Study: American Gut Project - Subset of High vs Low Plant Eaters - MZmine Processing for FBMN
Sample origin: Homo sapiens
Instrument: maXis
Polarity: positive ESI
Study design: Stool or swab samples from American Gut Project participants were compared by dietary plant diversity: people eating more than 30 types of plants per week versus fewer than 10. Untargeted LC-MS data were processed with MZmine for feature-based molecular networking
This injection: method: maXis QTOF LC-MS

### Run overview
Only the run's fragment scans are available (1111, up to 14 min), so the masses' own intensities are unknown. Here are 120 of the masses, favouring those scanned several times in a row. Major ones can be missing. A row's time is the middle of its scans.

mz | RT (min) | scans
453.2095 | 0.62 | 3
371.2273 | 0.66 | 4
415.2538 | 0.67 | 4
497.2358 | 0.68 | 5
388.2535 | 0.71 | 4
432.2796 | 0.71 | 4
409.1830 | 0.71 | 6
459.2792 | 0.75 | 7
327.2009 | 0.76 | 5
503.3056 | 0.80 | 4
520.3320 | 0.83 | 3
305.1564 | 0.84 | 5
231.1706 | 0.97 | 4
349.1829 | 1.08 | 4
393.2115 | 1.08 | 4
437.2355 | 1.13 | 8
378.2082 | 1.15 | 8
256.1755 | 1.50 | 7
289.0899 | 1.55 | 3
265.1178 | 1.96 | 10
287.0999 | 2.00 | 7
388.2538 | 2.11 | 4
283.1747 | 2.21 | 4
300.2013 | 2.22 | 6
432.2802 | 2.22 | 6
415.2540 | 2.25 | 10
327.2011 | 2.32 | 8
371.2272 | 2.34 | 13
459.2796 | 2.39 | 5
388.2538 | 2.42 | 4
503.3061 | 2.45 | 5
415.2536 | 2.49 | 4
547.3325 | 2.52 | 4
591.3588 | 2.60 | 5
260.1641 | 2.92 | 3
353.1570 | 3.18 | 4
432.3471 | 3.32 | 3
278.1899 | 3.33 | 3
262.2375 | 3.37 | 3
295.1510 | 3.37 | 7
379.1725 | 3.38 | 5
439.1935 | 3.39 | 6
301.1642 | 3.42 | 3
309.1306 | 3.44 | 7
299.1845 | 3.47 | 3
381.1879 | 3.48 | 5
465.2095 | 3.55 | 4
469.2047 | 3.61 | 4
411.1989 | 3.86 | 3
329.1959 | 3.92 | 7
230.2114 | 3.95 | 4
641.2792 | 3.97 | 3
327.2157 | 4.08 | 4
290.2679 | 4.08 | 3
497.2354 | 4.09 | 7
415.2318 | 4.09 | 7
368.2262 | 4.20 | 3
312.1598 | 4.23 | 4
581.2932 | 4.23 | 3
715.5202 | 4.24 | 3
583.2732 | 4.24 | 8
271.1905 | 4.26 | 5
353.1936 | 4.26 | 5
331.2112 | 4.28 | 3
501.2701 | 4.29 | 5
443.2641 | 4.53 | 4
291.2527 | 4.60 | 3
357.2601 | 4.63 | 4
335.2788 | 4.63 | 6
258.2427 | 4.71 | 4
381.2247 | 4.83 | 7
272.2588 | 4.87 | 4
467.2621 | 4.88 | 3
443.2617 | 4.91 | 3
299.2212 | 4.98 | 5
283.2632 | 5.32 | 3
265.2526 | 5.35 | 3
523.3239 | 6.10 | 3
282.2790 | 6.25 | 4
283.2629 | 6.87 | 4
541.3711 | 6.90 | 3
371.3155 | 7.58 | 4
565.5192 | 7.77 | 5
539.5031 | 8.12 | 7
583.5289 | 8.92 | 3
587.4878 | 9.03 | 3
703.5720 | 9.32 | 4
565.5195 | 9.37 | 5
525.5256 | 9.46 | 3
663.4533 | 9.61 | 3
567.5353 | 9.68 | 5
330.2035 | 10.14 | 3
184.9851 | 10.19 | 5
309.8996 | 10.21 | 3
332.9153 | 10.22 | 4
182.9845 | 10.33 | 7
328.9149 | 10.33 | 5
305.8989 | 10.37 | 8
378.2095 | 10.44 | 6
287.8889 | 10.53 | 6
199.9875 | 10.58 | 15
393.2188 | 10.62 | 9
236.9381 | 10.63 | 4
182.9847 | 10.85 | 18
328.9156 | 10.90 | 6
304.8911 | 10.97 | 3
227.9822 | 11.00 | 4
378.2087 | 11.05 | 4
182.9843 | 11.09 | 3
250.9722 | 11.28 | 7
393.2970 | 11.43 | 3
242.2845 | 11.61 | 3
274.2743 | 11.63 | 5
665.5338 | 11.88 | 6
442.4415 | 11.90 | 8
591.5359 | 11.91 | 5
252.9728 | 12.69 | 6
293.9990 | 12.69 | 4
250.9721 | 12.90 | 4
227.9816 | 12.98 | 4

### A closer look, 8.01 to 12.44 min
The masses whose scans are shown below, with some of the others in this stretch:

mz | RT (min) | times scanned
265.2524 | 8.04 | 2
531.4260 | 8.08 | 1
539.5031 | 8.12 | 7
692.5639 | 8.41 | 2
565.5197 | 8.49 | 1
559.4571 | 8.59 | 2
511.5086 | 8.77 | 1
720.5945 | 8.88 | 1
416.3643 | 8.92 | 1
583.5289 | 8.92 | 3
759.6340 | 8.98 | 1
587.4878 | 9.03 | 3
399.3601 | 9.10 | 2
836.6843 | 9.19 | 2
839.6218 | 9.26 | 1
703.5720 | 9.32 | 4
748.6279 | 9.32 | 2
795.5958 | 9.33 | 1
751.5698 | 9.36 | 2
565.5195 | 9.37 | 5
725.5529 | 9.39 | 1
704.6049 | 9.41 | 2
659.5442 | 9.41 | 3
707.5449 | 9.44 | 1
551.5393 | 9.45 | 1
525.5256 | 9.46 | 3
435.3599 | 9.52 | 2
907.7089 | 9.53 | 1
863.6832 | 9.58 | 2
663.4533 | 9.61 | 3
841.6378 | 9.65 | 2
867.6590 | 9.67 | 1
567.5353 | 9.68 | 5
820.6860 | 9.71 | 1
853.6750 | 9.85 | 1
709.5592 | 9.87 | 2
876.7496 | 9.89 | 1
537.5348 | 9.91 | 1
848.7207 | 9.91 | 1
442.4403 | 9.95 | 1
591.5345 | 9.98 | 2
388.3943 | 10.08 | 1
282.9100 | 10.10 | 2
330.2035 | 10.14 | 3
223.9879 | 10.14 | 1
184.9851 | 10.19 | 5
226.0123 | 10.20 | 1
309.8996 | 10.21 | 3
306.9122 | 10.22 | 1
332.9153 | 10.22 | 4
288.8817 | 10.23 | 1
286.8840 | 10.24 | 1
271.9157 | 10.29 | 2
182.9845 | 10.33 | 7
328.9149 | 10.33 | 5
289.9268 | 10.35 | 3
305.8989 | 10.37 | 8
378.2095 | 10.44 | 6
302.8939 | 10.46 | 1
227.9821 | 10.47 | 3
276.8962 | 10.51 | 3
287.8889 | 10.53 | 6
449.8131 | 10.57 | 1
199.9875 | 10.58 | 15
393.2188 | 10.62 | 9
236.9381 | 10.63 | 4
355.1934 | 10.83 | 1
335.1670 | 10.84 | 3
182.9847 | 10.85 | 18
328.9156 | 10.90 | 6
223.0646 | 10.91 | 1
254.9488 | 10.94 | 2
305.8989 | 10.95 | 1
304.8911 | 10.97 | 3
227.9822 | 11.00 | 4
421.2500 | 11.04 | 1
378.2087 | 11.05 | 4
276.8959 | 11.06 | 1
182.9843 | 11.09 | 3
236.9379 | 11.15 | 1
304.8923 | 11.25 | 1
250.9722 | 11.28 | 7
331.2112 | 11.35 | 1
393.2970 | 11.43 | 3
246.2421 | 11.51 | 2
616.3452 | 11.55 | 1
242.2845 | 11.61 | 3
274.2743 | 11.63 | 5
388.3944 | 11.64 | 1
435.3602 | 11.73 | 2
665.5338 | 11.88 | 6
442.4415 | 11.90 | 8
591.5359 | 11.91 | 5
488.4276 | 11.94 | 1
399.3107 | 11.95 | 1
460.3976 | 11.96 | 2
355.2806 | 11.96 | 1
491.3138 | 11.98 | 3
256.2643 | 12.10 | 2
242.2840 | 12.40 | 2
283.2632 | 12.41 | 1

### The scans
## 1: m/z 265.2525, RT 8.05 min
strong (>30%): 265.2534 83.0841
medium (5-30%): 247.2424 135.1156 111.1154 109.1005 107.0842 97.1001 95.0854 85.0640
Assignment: Fragments with one fitting formula: 135.1156 C10H15+, 109.1005 C8H13+, 97.1001 C7H13+, 95.0854 C7H11+, 85.0640 C5H9O+.

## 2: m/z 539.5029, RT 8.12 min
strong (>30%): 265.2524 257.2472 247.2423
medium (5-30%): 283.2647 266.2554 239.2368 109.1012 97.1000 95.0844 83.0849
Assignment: Fragments with one fitting formula: 97.1000 C7H13+, 95.0844 C7H11+, 83.0849 C6H11+.

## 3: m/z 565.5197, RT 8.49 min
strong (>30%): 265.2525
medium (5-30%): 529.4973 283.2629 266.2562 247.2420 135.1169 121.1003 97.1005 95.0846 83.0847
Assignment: Best ion formula, uncertain: C36H69O4+. Another ion of the same compound would help confirm this.

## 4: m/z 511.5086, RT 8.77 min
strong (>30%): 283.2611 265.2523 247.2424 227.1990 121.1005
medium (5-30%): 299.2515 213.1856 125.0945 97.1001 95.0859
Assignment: Fragments with one fitting formula: 121.1005 C9H13+, 97.1001 C7H13+.

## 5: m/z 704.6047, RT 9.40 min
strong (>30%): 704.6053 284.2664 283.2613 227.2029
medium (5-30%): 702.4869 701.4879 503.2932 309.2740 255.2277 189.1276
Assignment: Unknown.

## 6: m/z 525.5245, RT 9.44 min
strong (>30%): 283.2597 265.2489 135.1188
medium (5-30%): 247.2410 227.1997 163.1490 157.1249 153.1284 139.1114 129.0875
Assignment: Fragments with one fitting formula: 139.1114 C9H15O+.

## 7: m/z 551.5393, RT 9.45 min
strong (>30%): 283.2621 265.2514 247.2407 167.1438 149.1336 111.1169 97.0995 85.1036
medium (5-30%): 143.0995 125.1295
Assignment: Best ion formula, uncertain: C36H71O3+.

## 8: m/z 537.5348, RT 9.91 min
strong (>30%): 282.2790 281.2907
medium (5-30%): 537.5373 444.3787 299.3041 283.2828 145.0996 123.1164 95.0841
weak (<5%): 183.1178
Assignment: Best ion formula, uncertain: C34H69N2O2+.

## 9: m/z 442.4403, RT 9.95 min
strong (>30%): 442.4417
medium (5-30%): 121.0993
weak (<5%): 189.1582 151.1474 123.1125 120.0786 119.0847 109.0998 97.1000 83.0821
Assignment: Fragments with one fitting formula: 151.1474 C11H19+, 119.0847 C9H11+, 97.1000 C7H13+.

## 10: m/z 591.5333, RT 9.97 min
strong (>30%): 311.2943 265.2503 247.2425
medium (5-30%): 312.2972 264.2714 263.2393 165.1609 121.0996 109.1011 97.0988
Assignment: Best ion formula, uncertain: C38H71O4+.

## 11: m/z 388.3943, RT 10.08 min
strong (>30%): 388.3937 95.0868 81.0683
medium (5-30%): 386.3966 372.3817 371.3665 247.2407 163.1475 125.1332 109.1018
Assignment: Mass differences fit NH3 to 371.3665. Fragments with one fitting formula: 163.1475 C12H19+.

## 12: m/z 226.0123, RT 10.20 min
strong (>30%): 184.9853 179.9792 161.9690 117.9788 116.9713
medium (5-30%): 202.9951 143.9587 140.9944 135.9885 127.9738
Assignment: Likely inorganic or metal-containing ion. Estimated probability 0.80.

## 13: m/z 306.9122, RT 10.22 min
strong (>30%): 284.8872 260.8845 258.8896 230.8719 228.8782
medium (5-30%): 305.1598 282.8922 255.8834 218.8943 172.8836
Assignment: Likely inorganic or metal-containing ion. Estimated probability 0.65.

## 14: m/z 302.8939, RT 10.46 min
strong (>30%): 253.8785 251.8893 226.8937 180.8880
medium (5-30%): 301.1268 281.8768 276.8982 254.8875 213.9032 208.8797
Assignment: Likely inorganic or metal-containing ion. Estimated probability 0.65.

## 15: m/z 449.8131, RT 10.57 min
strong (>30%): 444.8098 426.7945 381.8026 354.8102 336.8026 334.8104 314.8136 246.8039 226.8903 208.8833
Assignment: Likely inorganic or metal-containing ion. Estimated probability 0.65.

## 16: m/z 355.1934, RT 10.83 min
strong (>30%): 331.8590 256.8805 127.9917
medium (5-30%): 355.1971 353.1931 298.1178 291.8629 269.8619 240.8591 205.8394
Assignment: Best ion formula, uncertain: C22H28ClN2+. Some main peaks are unassigned, so the spectrum may be mixed.

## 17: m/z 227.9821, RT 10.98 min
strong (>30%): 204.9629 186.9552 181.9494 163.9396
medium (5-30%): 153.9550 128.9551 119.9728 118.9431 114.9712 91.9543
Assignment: Likely inorganic or metal-containing ion. Estimated probability 0.80.

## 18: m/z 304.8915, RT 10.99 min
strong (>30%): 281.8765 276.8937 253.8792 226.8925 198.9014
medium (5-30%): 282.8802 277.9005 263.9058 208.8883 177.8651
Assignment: Likely inorganic or metal-containing ion. Estimated probability 0.65.

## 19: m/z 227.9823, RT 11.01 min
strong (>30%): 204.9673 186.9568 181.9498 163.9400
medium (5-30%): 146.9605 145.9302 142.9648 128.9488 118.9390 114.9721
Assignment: Likely inorganic or metal-containing ion. Estimated probability 0.80.

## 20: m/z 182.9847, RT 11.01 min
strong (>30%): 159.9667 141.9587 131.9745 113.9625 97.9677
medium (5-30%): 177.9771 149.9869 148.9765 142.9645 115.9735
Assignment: Likely inorganic or metal-containing ion. Estimated probability 0.80.

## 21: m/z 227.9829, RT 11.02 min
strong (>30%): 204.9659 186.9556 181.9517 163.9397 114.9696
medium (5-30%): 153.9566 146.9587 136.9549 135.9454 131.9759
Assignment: Likely inorganic or metal-containing ion. Estimated probability 0.80.

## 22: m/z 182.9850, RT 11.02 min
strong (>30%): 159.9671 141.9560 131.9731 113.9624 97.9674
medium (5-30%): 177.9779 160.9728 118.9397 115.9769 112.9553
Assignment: Likely inorganic or metal-containing ion. Estimated probability 0.80.

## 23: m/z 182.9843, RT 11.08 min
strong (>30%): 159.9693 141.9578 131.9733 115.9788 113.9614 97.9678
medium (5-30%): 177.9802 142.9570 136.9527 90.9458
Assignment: Likely inorganic or metal-containing ion. Estimated probability 0.80.

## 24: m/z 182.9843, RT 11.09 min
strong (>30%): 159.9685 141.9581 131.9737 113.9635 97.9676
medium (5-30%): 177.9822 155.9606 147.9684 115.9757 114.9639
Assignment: Likely inorganic or metal-containing ion. Estimated probability 0.80.

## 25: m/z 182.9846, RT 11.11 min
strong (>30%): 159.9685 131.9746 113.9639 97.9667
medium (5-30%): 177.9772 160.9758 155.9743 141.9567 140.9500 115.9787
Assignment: Likely inorganic or metal-containing ion. Estimated probability 0.80.

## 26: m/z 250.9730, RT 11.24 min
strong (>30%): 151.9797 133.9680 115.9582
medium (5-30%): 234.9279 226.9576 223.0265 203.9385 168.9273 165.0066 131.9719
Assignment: Likely inorganic or metal-containing ion. Estimated probability 0.65.

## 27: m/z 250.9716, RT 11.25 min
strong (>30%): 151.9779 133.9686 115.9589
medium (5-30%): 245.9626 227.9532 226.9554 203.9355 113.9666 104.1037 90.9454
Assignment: Likely inorganic or metal-containing ion. Estimated probability 0.80.

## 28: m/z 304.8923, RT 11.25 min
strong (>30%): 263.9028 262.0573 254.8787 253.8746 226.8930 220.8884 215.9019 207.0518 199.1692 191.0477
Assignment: Likely inorganic or metal-containing ion. Estimated probability 0.65.

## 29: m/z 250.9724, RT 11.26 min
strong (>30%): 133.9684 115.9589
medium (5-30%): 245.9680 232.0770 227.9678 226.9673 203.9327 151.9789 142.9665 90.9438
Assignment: Likely inorganic or metal-containing ion. Estimated probability 0.80.

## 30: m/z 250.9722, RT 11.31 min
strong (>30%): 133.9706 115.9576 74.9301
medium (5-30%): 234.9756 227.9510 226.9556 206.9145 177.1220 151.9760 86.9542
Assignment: Likely inorganic or metal-containing ion. Estimated probability 0.65.

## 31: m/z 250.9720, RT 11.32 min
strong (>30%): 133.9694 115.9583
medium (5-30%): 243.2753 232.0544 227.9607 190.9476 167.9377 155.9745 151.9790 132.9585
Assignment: Likely inorganic or metal-containing ion. Estimated probability 0.65.

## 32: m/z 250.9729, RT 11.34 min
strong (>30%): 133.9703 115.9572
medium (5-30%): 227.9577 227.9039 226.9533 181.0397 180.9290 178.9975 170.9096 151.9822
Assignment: Likely inorganic or metal-containing ion. Estimated probability 0.65.

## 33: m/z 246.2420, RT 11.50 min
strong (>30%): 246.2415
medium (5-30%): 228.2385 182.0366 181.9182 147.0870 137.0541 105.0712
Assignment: Best ion formula, uncertain: C14H32NO2+. This scan alone may not settle the call.

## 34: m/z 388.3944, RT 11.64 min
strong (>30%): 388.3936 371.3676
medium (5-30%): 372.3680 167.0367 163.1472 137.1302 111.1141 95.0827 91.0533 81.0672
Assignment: Fragments with one fitting formula: 163.1472 C12H19+, 91.0533 C7H7+.

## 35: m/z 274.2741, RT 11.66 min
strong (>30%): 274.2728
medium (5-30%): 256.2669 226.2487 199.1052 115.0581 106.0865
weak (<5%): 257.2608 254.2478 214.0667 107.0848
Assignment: Best ion formula, uncertain: C16H36NO2+.

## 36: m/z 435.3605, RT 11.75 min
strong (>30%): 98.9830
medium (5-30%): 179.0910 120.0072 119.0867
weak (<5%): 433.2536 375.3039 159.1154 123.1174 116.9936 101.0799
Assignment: Tentatively Tris(2-ethylhexyl)phosphate, CCCCC(CC)COP(=O)(OCC(CC)CCCC)OCC(CC)CCCC or a related isomer (C24H51O4P, [M+H]+). Estimated probability 0.56. Class: Organic phosphoric acids and derivatives. This scan alone may not settle the call.
Peak assignments: 159.1154 = C12H15+ | 98.9830 = H4O4P+
Ranked candidates for C24H51O4P [M+H]+: 0.31 Tris(2-ethylhexyl)phosphate, CCCCC(CC)COP(=O)(OCC(CC)CCCC)OCC(CC)CCCC | 0.69 none of these

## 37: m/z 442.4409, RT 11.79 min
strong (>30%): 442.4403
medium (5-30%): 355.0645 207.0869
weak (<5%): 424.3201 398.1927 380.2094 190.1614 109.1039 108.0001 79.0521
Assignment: Best ion formula, uncertain: C31H56N+. This scan alone may not settle the call.

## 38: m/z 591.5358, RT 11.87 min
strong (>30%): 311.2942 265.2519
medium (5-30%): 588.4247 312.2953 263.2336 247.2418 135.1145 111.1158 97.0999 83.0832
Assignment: Best ion formula, uncertain: C38H71O4+.

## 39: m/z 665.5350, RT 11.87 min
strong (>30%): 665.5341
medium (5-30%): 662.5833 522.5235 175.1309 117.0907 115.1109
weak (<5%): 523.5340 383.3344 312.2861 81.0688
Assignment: Fragments with one fitting formula: 117.0907 C6H13O2+, 115.1109 C7H15O+, 81.0688 C6H9+.

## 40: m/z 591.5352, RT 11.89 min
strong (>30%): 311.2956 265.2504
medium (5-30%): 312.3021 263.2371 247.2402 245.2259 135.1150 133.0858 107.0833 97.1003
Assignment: Best ion formula, uncertain: C38H71O4+.

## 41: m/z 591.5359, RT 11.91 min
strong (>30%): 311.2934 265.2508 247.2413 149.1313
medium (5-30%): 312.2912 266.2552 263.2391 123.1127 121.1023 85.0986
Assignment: Best ion formula, uncertain: C38H71O4+. Estimated probability 0.68.
Peak assignments: 311.2934 = C20H39O2+ | 265.2508 = C18H33O+ | 247.2413 = C18H31+ | 149.1313 = C11H17+

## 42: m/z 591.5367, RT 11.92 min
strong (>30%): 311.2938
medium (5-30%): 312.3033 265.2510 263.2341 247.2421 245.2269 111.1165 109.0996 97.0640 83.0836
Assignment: Best ion formula, uncertain: C38H71O4+. This scan alone may not settle the call.

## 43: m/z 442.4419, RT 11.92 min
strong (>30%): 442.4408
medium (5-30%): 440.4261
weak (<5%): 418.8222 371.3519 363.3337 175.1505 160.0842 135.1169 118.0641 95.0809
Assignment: Fragments with one fitting formula: 118.0641 C8H8N+.

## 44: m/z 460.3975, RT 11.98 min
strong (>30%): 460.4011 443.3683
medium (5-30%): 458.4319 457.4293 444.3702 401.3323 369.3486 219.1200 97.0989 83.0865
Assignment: Best ion formula, uncertain: C30H54NS+. This scan alone may not settle the call.

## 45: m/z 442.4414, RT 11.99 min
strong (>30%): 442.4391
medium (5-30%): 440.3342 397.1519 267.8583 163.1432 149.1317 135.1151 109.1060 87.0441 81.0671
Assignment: Best ion formula, uncertain: C31H56N+. This scan alone may not settle the call.

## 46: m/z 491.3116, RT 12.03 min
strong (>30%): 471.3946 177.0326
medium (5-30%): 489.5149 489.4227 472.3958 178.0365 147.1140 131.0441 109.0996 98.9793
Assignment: No annotation.

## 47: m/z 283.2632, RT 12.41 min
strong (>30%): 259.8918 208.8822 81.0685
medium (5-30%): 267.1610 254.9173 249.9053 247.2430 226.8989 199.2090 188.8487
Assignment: Best ion formula, uncertain: C18H35O2+. Some main peaks are unassigned, so the spectrum may be mixed.

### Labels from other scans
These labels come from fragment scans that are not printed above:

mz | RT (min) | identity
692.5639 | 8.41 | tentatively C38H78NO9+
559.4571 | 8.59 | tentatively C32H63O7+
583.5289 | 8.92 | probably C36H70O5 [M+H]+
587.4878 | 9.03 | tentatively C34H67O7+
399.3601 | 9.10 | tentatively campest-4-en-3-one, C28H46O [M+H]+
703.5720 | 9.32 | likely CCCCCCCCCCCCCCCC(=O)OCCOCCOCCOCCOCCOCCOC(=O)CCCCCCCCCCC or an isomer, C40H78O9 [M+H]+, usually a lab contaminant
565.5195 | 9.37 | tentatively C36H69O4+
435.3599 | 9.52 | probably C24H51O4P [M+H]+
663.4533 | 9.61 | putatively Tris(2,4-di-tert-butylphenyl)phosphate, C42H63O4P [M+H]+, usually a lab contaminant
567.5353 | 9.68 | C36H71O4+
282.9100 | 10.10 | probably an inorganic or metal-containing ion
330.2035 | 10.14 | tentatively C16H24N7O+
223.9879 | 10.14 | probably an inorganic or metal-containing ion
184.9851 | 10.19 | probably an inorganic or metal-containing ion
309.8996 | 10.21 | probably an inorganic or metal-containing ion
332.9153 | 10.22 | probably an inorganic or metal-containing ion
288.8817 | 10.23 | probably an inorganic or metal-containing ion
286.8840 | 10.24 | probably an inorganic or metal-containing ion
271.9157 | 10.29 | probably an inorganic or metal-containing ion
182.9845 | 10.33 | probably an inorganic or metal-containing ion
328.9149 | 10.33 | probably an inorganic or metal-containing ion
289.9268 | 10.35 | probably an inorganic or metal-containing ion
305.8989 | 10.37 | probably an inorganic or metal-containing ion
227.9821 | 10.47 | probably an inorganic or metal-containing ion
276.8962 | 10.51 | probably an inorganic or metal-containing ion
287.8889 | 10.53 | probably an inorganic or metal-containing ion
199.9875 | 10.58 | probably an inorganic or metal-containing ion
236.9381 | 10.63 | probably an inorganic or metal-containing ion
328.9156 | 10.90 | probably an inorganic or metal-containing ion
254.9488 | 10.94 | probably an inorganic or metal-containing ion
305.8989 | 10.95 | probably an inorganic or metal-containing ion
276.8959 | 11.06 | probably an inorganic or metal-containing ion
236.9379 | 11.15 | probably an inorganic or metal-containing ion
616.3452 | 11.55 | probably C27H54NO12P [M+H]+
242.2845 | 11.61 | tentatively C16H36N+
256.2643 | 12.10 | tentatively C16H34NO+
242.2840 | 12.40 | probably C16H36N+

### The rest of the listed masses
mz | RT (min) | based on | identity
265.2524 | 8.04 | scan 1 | unlabelled
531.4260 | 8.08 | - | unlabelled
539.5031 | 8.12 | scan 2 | unlabelled
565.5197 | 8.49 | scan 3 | tentatively C36H69O4+
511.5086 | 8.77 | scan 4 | unlabelled
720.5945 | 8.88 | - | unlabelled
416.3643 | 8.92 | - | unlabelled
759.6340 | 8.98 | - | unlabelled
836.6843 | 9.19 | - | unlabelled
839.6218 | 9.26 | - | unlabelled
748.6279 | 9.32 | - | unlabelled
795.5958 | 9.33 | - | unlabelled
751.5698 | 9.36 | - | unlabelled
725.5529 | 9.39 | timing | probably [M+Na]+ of the molecule that gives 703.5720 (C40H78O9), usually a lab contaminant
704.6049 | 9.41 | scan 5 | unlabelled
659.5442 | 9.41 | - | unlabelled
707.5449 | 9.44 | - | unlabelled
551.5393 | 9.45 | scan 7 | tentatively C36H71O3+
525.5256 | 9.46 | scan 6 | unlabelled
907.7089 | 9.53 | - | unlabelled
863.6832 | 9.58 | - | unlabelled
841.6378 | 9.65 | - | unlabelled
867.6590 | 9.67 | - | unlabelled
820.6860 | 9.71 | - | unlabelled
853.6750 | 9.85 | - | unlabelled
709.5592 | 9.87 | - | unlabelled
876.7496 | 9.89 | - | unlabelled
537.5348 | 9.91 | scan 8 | tentatively C34H69N2O2+
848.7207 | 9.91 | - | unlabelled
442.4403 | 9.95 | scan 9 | unlabelled
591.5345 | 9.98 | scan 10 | tentatively C38H71O4+
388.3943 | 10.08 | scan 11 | unlabelled
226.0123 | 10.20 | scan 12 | probably an inorganic or metal-containing ion
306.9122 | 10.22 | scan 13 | probably an inorganic or metal-containing ion
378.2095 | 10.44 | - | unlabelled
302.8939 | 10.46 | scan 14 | probably an inorganic or metal-containing ion
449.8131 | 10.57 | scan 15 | probably an inorganic or metal-containing ion
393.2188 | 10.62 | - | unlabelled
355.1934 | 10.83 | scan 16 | tentatively C22H28ClN2+ (the spectrum may be mixed)
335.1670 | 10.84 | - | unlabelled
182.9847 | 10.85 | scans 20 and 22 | probably an inorganic or metal-containing ion
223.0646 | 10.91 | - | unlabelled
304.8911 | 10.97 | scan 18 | probably an inorganic or metal-containing ion
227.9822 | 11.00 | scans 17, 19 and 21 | probably an inorganic or metal-containing ion
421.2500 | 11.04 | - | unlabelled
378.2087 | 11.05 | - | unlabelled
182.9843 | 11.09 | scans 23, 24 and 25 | probably an inorganic or metal-containing ion
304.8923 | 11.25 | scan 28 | probably an inorganic or metal-containing ion
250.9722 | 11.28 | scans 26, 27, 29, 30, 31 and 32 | probably an inorganic or metal-containing ion
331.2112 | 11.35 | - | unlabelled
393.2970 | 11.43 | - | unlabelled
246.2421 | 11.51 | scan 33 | tentatively C14H32NO2+
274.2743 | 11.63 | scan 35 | tentatively C16H36NO2+
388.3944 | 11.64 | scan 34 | unlabelled
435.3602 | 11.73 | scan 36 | tentatively Tris(2-ethylhexyl)phosphate or an isomer, C24H51O4P [M+H]+, usually a lab contaminant
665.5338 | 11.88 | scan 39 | unlabelled
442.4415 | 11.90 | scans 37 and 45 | tentatively C31H56N+
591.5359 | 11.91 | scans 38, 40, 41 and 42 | tentatively C38H71O4+
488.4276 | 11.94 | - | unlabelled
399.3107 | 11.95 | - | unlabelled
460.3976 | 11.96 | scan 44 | tentatively C30H54NS+
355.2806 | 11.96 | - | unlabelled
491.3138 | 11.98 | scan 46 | unlabelled
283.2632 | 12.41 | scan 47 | tentatively C18H35O2+ (the spectrum may be mixed)

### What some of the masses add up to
- At 9.32 min, 2 masses probably come from one molecule, likely CCCCCCCCCCCCCCCC(=O)OCCOCCOCCOCCOCCOCCOC(=O)CCCCCCCCCCC or an isomer (C40H78O9), usually a lab contaminant: 703.5720 [M+H]+ and 725.5529 [M+Na]+.